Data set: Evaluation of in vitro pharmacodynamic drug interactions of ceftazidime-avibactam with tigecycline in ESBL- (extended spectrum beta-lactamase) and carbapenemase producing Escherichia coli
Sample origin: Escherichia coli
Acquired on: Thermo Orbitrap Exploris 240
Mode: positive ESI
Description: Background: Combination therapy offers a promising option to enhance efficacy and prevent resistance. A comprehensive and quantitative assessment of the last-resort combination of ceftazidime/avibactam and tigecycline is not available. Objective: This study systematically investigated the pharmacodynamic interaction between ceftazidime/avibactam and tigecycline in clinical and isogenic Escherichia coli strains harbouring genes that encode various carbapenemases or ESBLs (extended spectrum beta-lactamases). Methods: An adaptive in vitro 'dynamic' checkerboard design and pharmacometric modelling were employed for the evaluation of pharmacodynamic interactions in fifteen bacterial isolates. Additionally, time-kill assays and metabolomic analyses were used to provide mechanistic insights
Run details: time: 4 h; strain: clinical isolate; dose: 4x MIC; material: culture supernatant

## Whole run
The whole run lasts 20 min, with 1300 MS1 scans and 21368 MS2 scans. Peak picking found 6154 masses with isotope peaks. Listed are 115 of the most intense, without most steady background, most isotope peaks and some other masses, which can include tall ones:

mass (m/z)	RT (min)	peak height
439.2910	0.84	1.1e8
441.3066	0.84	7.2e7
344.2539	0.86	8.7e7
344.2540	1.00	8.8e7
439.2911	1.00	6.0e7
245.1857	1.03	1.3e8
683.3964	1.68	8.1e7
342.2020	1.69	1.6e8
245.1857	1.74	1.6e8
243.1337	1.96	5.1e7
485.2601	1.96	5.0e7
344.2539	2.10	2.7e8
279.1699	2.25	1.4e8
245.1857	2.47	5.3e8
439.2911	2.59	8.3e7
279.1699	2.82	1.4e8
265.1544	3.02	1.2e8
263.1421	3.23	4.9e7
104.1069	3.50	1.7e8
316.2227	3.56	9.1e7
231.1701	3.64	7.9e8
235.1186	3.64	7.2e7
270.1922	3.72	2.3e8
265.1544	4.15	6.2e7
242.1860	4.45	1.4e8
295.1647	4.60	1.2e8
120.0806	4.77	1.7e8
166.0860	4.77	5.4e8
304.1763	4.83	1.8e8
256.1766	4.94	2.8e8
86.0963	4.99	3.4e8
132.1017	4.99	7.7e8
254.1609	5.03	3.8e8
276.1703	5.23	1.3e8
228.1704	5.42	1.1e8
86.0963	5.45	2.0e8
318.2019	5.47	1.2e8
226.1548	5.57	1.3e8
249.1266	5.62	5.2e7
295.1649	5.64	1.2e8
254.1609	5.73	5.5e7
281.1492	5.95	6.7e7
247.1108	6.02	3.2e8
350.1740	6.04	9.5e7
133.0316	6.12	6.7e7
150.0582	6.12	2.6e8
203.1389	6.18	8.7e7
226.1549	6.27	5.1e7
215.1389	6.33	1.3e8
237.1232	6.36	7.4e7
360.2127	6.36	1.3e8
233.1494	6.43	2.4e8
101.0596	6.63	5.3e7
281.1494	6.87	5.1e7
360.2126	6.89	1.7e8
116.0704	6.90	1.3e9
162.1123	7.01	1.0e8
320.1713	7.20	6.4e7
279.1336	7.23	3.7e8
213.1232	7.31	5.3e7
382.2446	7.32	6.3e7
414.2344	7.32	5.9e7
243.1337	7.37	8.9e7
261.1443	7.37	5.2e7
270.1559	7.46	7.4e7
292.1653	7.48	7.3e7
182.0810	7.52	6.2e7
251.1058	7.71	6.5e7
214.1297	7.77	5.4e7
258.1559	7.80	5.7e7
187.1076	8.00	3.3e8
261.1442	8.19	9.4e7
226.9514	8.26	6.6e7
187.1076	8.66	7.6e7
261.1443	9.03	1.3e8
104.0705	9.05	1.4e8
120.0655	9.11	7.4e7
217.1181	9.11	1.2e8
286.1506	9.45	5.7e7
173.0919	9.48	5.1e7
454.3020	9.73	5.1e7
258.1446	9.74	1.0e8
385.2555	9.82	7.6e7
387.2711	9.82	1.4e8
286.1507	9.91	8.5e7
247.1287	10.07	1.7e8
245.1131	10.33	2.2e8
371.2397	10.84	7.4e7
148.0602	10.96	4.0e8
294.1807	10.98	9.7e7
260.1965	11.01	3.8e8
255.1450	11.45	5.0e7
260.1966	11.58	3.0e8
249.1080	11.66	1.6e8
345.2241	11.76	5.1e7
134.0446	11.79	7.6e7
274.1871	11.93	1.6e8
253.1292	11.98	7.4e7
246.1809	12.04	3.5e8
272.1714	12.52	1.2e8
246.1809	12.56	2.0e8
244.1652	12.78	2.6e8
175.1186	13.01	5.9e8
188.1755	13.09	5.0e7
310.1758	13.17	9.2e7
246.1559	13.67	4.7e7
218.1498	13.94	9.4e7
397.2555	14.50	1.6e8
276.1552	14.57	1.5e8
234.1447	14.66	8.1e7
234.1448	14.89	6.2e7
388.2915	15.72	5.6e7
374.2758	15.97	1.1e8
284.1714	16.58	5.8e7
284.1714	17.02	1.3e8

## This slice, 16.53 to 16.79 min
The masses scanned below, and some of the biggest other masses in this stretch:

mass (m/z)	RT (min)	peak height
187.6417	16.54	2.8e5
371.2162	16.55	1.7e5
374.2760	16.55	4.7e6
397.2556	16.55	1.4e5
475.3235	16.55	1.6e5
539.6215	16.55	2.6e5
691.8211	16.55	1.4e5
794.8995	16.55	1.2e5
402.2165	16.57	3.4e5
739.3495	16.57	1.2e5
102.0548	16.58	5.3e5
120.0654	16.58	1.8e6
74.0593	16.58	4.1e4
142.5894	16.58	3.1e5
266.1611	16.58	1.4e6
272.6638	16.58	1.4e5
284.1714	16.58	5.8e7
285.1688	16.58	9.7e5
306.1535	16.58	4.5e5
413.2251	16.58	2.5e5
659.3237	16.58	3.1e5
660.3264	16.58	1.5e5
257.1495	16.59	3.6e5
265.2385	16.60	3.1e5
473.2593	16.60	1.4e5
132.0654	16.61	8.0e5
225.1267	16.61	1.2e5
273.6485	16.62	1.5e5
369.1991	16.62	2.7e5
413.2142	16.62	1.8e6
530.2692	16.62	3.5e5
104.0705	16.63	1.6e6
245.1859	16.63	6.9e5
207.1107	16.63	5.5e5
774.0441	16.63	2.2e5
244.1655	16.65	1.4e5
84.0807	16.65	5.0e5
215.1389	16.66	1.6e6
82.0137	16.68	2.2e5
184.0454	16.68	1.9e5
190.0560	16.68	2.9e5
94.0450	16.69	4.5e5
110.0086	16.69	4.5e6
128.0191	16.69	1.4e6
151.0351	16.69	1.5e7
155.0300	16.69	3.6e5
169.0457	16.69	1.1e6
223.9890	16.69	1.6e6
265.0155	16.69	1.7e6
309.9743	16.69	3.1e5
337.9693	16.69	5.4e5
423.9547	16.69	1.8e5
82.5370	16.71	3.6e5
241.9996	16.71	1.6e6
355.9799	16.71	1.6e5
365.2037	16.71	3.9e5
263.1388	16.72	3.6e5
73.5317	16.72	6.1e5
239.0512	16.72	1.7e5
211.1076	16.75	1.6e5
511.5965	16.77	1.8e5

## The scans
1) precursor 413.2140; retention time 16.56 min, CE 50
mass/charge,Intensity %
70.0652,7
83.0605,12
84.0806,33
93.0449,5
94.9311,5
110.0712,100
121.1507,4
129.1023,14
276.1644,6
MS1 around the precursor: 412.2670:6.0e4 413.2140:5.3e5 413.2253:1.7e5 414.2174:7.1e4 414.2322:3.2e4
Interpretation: Assigned ions: 129.1023 C6H13N2O+, 110.0712 C5H8N3+, 84.0806 C5H10N+, 83.0605 C4H7N2+. [M+H]+ of C17H28N6O6; a weak lead is NCCCCC(NC(=O)C(N)Cc1cnc[nH]1)C(=O)NC(CCC(=O)O)C(=O)O or something close to it. (p = 0.59) Class: Polypeptides.

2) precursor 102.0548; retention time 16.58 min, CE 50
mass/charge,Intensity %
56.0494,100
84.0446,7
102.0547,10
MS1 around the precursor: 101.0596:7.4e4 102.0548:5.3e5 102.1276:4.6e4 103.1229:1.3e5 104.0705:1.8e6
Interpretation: Precursor loses CH2O2 to 56.0494. Assigned ions: 84.0446 C4H6NO+, 56.0494 C3H6N+. Composition C4H8NO2+; not identified further. May be an in-source fragment. (p = 1.00)

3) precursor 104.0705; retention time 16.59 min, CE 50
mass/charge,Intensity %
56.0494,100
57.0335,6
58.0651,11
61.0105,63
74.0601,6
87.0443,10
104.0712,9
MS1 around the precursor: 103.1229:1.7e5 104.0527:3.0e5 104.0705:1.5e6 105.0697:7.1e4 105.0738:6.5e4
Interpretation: Precursor loses NH3 to 87.0443, CH2O2 to 58.0651. Fragment formulas: 87.0443 C4H7O2+, 58.0651 C3H8N+, 56.0494 C3H6N+. Likely formula C4H9NO2 ([M+H]+, ion C4H10NO2+). (p = 0.86).
Candidates for C4H9NO2 [M+H]+, with the chance of each: (3-aminooxetan-3-yl)methanol, NC1(CO)COC1, p=11% | none of these, p=89%

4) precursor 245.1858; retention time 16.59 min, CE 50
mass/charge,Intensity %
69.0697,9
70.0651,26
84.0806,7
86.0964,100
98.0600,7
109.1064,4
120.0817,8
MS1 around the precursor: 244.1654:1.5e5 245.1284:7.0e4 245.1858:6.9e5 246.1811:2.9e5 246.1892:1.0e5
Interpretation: Assigned ions: 86.0964 C5H12N+, 70.0651 C4H8N+. [M+H]+ of C12H24N2O3; a weak lead is H-Leu-Ile-OH, CCC(C)C(NC(=O)C(N)CC(C)C)C(=O)O or something close to it. (p = 0.57) Class: Carboxylic acids and derivatives.

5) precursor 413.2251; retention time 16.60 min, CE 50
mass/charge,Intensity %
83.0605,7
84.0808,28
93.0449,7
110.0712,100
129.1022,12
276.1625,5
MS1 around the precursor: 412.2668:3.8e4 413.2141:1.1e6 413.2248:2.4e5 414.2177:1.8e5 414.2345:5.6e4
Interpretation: Peaks explained: 129.1022 C6H13N2O+, 110.0712 C5H8N3+, 93.0449 C5H5N2+, 84.0808 C5H10N+, 83.0605 C4H7N2+. Tentative composition C16H29N8O5+. (p = 0.61) The spectrum may be mixed.

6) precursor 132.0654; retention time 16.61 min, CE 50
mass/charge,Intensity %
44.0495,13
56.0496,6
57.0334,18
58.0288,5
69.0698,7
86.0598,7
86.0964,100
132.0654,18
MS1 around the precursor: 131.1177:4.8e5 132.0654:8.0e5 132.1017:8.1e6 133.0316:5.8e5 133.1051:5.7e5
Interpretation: Assigned ions: 86.0598 C4H8NO+, 58.0288 C2H4NO+, 57.0334 C3H5O+, 56.0496 C3H6N+, 44.0495 C2H6N+. Composition C5H10NO3+; not identified further. Much of the strong signal is not assigned to this ion. The spectrum may be mixed.

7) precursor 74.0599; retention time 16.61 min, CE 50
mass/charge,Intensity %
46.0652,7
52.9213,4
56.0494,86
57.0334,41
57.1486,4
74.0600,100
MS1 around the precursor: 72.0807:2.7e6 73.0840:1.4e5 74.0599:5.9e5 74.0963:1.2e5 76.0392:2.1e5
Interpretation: Precursor loses NH3 to 57.0334, H2O to 56.0494. Assigned product ions: 57.0334 C3H5O+, 56.0494 C3H6N+, 46.0652 C2H8N+. Likely formula C3H7NO ([M+H]+, ion C3H8NO+). (p = 0.89).
Candidates for C3H7NO [M+H]+, with the chance of each: Aminoacetone, CC(=O)CN, p=39% | Propanamide, CCC(N)=O, p=9% | 2-aminoprop-2-en-1-ol, C=C(N)CO, p=3% | none of these, p=49%

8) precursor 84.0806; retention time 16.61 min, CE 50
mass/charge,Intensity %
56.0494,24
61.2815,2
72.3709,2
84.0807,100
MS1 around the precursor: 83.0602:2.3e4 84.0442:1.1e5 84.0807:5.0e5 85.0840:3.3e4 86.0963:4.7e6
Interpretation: Precursor loses C2H4 to 56.0494. Composition C5H10N+; not identified further. This scan alone may not settle the call. (p = 0.98).
Candidates, with the chance of each: Pentanenitrile, CCCCC#N as [M+H]+, p=10% | piperidin-2-ol, OC1CCCCN1 as [M+H-H2O]+, p=3% | piperidin-4-ol, OC1CCNCC1 as [M+H-H2O]+, p=3% | Prolinol, OCC1CCCN1 as [M+H-H2O]+, p=3% | Pentanamide, CCCCC(N)=O as [M+H-H2O]+, p=3% | none of these, p=78%

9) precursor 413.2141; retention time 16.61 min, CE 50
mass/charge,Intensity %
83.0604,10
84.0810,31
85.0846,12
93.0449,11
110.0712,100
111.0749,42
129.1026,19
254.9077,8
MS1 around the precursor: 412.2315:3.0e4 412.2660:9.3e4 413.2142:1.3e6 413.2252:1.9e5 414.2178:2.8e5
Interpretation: Assigned ions: 129.1026 C6H13N2O+, 110.0712 C5H8N3+, 84.0810 C5H10N+. [M+H]+ of C17H28N6O6; a weak lead is NCCCCC(NC(=O)C(N)Cc1cnc[nH]1)C(=O)NC(CCC(=O)O)C(=O)O or something close to it. (p = 0.52) Class: Polypeptides.

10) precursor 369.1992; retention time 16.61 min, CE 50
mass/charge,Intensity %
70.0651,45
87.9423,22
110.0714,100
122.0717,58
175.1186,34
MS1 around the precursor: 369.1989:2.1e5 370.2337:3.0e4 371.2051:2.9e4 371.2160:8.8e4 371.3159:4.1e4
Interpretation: Fragments: 122.0717 C6H8N3+, 110.0714 C5H8N3+. Likely formula C14H24N8O4 ([M+H]+, ion C14H25N8O4+). (p = 0.96). Class: Polypeptides.
Candidates for C14H24N8O4 [M+H]+, with the chance of each: NCC(=O)NC(Cc1cnc[nH]1)C(=O)NC(CCCN=C(N)N)C(=O)O, p=13% | NC(N)=NCCCC(NC(=O)CNC(=O)C(N)Cc1cnc[nH]1)C(=O)O, p=5% | none of these, p=82%

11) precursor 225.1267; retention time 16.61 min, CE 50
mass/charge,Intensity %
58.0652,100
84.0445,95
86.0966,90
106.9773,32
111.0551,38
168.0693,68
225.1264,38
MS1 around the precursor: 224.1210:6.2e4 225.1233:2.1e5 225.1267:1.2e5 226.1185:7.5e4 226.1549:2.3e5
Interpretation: Composition C8H21N2O3S+; not identified further. (p = 0.98) Class: Organic sulfonic acids and derivatives. This scan alone may not settle the call. The spectrum may be mixed.

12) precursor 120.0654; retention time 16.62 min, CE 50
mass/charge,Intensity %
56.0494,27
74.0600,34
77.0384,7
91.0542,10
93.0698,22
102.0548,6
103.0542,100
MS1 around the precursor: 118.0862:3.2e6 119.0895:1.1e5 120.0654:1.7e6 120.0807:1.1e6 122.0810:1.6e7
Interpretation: Precursor loses CH2O2 to 74.0600, CH2O2 + H2O to 56.0494. Peaks explained: 102.0548 C4H8NO2+, 74.0600 C3H8NO+, 56.0494 C3H6N+. Composition C4H10NO3+; not identified further.

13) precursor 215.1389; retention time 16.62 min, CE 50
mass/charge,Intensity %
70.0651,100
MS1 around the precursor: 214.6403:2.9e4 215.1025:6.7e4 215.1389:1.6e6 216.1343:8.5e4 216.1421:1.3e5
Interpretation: Likely H-Pro-Val-OH, CC(C)C(NC(=O)C1CCCN1)C(=O)O or a close isomer (C10H18N2O3, [M+H]+). (p = 0.77) Class: Carboxylic acids and derivatives.

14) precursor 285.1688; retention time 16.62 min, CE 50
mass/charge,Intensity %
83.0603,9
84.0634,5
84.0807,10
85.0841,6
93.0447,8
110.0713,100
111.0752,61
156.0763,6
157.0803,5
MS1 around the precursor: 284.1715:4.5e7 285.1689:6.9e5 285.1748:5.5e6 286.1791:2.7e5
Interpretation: Low-mass fragments fit 110.0713 C5H8N3+, 93.0447 C5H5N2+, 84.0807 C5H10N+, 83.0603 C4H7N2+. Often a marker: 110.0713 (histidine immonium); isomers are possible. The spectrum may be mixed.

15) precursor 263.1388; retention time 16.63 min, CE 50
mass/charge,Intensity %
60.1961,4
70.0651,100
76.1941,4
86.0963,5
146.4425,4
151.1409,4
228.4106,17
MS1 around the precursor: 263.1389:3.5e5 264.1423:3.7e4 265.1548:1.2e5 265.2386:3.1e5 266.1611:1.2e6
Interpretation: Fragments: 86.0963 C5H12N+, 70.0651 C4H8N+. Tentative composition C14H19N2O3+. (p = 0.51).
Candidates for C14H18N2O3 [M+H]+, with the chance of each: Prolylyphenylalanine, O=C(O)C(Cc1ccccc1)NC(=O)C1CCCN1, p=29% | none of these, p=71%

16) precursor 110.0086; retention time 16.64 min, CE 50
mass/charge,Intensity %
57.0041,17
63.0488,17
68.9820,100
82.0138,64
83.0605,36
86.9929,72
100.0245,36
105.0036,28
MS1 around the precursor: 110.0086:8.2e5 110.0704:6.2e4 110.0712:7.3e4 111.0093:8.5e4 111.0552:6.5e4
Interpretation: Reads as magnesium adduct ion (MgC3H4NO2+). (p = 0.80)

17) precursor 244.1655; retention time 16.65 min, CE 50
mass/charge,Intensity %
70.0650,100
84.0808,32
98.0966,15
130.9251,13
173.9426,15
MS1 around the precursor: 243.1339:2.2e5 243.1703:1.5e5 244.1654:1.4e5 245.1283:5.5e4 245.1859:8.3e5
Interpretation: Peaks explained: 84.0808 C5H10N+, 70.0650 C4H8N+. Tentative composition C11H22N3O3+. (p = 0.60). Class: Carboxylic acids and derivatives.
Candidates for C11H21N3O3 [M+H]+, with the chance of each: prolyllysine, NCCCCC(NC(=O)C1CCCN1)C(=O)O, p=27% | none of these, p=73%

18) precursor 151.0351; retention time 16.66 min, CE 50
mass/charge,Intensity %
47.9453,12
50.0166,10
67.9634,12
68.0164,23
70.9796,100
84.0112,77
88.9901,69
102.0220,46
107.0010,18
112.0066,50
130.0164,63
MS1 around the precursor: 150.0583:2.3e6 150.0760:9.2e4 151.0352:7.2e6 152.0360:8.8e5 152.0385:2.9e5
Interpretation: Reads as magnesium adduct ion (MgC5H7N2O2+). This scan alone may not settle the call. (p = 0.77)

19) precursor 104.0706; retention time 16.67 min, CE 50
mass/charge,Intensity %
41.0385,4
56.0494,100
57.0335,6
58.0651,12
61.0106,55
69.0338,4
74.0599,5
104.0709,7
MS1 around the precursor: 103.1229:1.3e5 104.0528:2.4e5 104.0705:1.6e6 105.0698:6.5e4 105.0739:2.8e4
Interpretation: Precursor loses CH2O2 to 58.0651. Assigned product ions: 58.0651 C3H8N+, 57.0335 C3H5O+, 56.0494 C3H6N+. Likely formula C4H9NO2 ([M+H]+, ion C4H10NO2+). (p = 0.86).
Candidates for C4H9NO2 [M+H]+, with the chance of each: (3-aminooxetan-3-yl)methanol, NC1(CO)COC1, p=11% | none of these, p=89%

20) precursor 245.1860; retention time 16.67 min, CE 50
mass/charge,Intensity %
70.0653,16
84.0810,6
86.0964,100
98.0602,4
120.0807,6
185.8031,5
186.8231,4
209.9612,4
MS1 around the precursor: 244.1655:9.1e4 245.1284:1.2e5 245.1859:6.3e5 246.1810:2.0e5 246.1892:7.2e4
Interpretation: Peaks explained: 120.0807 C8H10N+, 86.0964 C5H12N+, 84.0810 C5H10N+, 70.0653 C4H8N+. [M+H]+ of C12H24N2O3; a weak lead is H-Leu-Ile-OH, CCC(C)C(NC(=O)C(N)CC(C)C)C(=O)O or something close to it. (p = 0.56) Class: Carboxylic acids and derivatives.

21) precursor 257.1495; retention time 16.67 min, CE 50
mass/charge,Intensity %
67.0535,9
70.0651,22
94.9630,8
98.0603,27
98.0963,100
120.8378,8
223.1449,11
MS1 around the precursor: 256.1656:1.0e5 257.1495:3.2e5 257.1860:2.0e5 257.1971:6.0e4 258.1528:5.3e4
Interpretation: Assigned product ions: 98.0963 C6H12N+, 98.0603 C5H8NO+, 70.0651 C4H8N+. Likely formula C12H20N2O4 ([M+H]+, ion C12H21N2O4+). (p = 0.73). Class: Carboxylic acids and derivatives.
Candidates for C12H20N2O4 [M+H]+, with the chance of each: CCC(C)C(NC(=O)CN1CCCC1=O)C(=O)O, p=10% | CC(C)CC(NC(=O)C1CCCN1C=O)C(=O)O (in silico), p=6% | CCC(C)C(NC(=O)C1CCCN1C=O)C(=O)O (in silico), p=5% | CC(C)CC(NC(=O)CN1CCCC1=O)C(=O)O, p=3% | none of these, p=76%

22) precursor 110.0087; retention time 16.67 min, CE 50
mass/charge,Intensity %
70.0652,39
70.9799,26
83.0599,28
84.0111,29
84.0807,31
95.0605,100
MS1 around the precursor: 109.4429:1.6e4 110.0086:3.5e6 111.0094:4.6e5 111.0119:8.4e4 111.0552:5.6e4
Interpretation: Reads as magnesium adduct ion (MgC3H4NO2+). This scan alone may not settle the call. (p = 0.79)

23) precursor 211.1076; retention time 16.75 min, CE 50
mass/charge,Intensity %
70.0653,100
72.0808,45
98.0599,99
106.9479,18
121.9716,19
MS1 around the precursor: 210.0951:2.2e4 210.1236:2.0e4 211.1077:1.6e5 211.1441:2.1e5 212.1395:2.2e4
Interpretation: Assigned product ions: 98.0599 C5H8NO+, 72.0808 C4H10N+, 70.0653 C4H8N+. Likely formula C10H14N2O3 ([M+H]+, ion C10H15N2O3+). (p = 0.80) The spectrum may be mixed.
Candidates for C10H14N2O3 [M+H]+, with the chance of each: Cyclic-Pro-hyp, O=C1C2CC(O)CN2C(=O)C2CCCN12, p=15% | none of these, p=85%

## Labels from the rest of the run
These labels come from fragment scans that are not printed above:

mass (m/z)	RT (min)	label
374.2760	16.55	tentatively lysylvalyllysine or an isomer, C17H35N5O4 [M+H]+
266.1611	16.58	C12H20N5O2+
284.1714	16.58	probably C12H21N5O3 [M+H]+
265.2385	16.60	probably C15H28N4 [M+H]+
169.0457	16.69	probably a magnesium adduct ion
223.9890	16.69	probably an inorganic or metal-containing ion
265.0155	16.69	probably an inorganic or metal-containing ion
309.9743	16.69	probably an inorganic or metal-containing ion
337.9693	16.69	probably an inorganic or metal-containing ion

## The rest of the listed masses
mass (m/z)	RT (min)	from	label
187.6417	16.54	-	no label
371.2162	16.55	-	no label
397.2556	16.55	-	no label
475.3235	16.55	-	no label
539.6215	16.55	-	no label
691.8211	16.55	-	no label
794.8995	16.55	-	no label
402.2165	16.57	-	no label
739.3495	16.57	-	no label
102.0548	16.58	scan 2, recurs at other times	C4H8NO2+ (perhaps background, or a peak's tail)
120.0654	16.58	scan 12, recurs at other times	probably C4H10NO3+ (perhaps background, or a peak's tail)
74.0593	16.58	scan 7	probably C3H7NO [M+H]+
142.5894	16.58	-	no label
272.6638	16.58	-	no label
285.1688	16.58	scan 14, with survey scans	probably an isotope peak of 284.1714
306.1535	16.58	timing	probably [M+Na]+ of the molecule that gives 284.1714 (C12H21N5O3)
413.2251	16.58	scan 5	tentatively C16H29N8O5+ (the spectrum may be mixed)
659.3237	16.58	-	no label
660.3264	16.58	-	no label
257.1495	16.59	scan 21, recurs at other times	probably C12H20N2O4 [M+H]+ (perhaps background, or a peak's tail)
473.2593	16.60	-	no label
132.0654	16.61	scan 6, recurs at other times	probably C5H10NO3+ (the spectrum may be mixed) (perhaps background, or a peak's tail)
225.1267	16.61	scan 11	probably C8H21N2O3S+ (the spectrum may be mixed)
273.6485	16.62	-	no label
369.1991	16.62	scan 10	probably C14H24N8O4 [M+H]+
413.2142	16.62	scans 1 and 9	tentatively NCCCCC(NC(=O)C(N)Cc1cnc[nH]1)C(=O)NC(CCC(=O)O)C(=O)O or an isomer, C17H28N6O6 [M+H]+
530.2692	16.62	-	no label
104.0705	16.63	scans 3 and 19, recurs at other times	probably C4H9NO2 [M+H]+ (perhaps background, or a peak's tail)
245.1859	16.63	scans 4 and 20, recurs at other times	tentatively H-Leu-Ile-OH or an isomer, C12H24N2O3 [M+H]+ (perhaps background, or a peak's tail)
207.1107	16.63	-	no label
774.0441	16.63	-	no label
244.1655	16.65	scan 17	tentatively C11H22N3O3+
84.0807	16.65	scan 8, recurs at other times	probably C5H10N+ (perhaps background, or a peak's tail)
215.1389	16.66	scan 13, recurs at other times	likely H-Pro-Val-OH or an isomer, C10H18N2O3 [M+H]+ (perhaps background, or a peak's tail)
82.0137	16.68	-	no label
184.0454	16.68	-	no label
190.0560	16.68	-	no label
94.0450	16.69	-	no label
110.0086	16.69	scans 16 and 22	probably a magnesium adduct ion
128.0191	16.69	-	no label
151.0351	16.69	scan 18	probably a magnesium adduct ion
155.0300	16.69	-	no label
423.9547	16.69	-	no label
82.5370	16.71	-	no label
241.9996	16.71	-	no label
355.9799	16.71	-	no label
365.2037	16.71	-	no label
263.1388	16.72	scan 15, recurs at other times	tentatively C14H19N2O3+ (perhaps background, or a peak's tail)
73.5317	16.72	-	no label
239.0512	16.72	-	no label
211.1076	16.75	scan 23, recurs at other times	probably C10H14N2O3 [M+H]+ (the spectrum may be mixed) (perhaps background, or a peak's tail)
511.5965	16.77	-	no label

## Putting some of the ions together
- At 16.58 min, 2 masses probably come from one molecule, C12H21N5O3: 284.1714 [M+H]+ and 306.1535 [M+Na]+.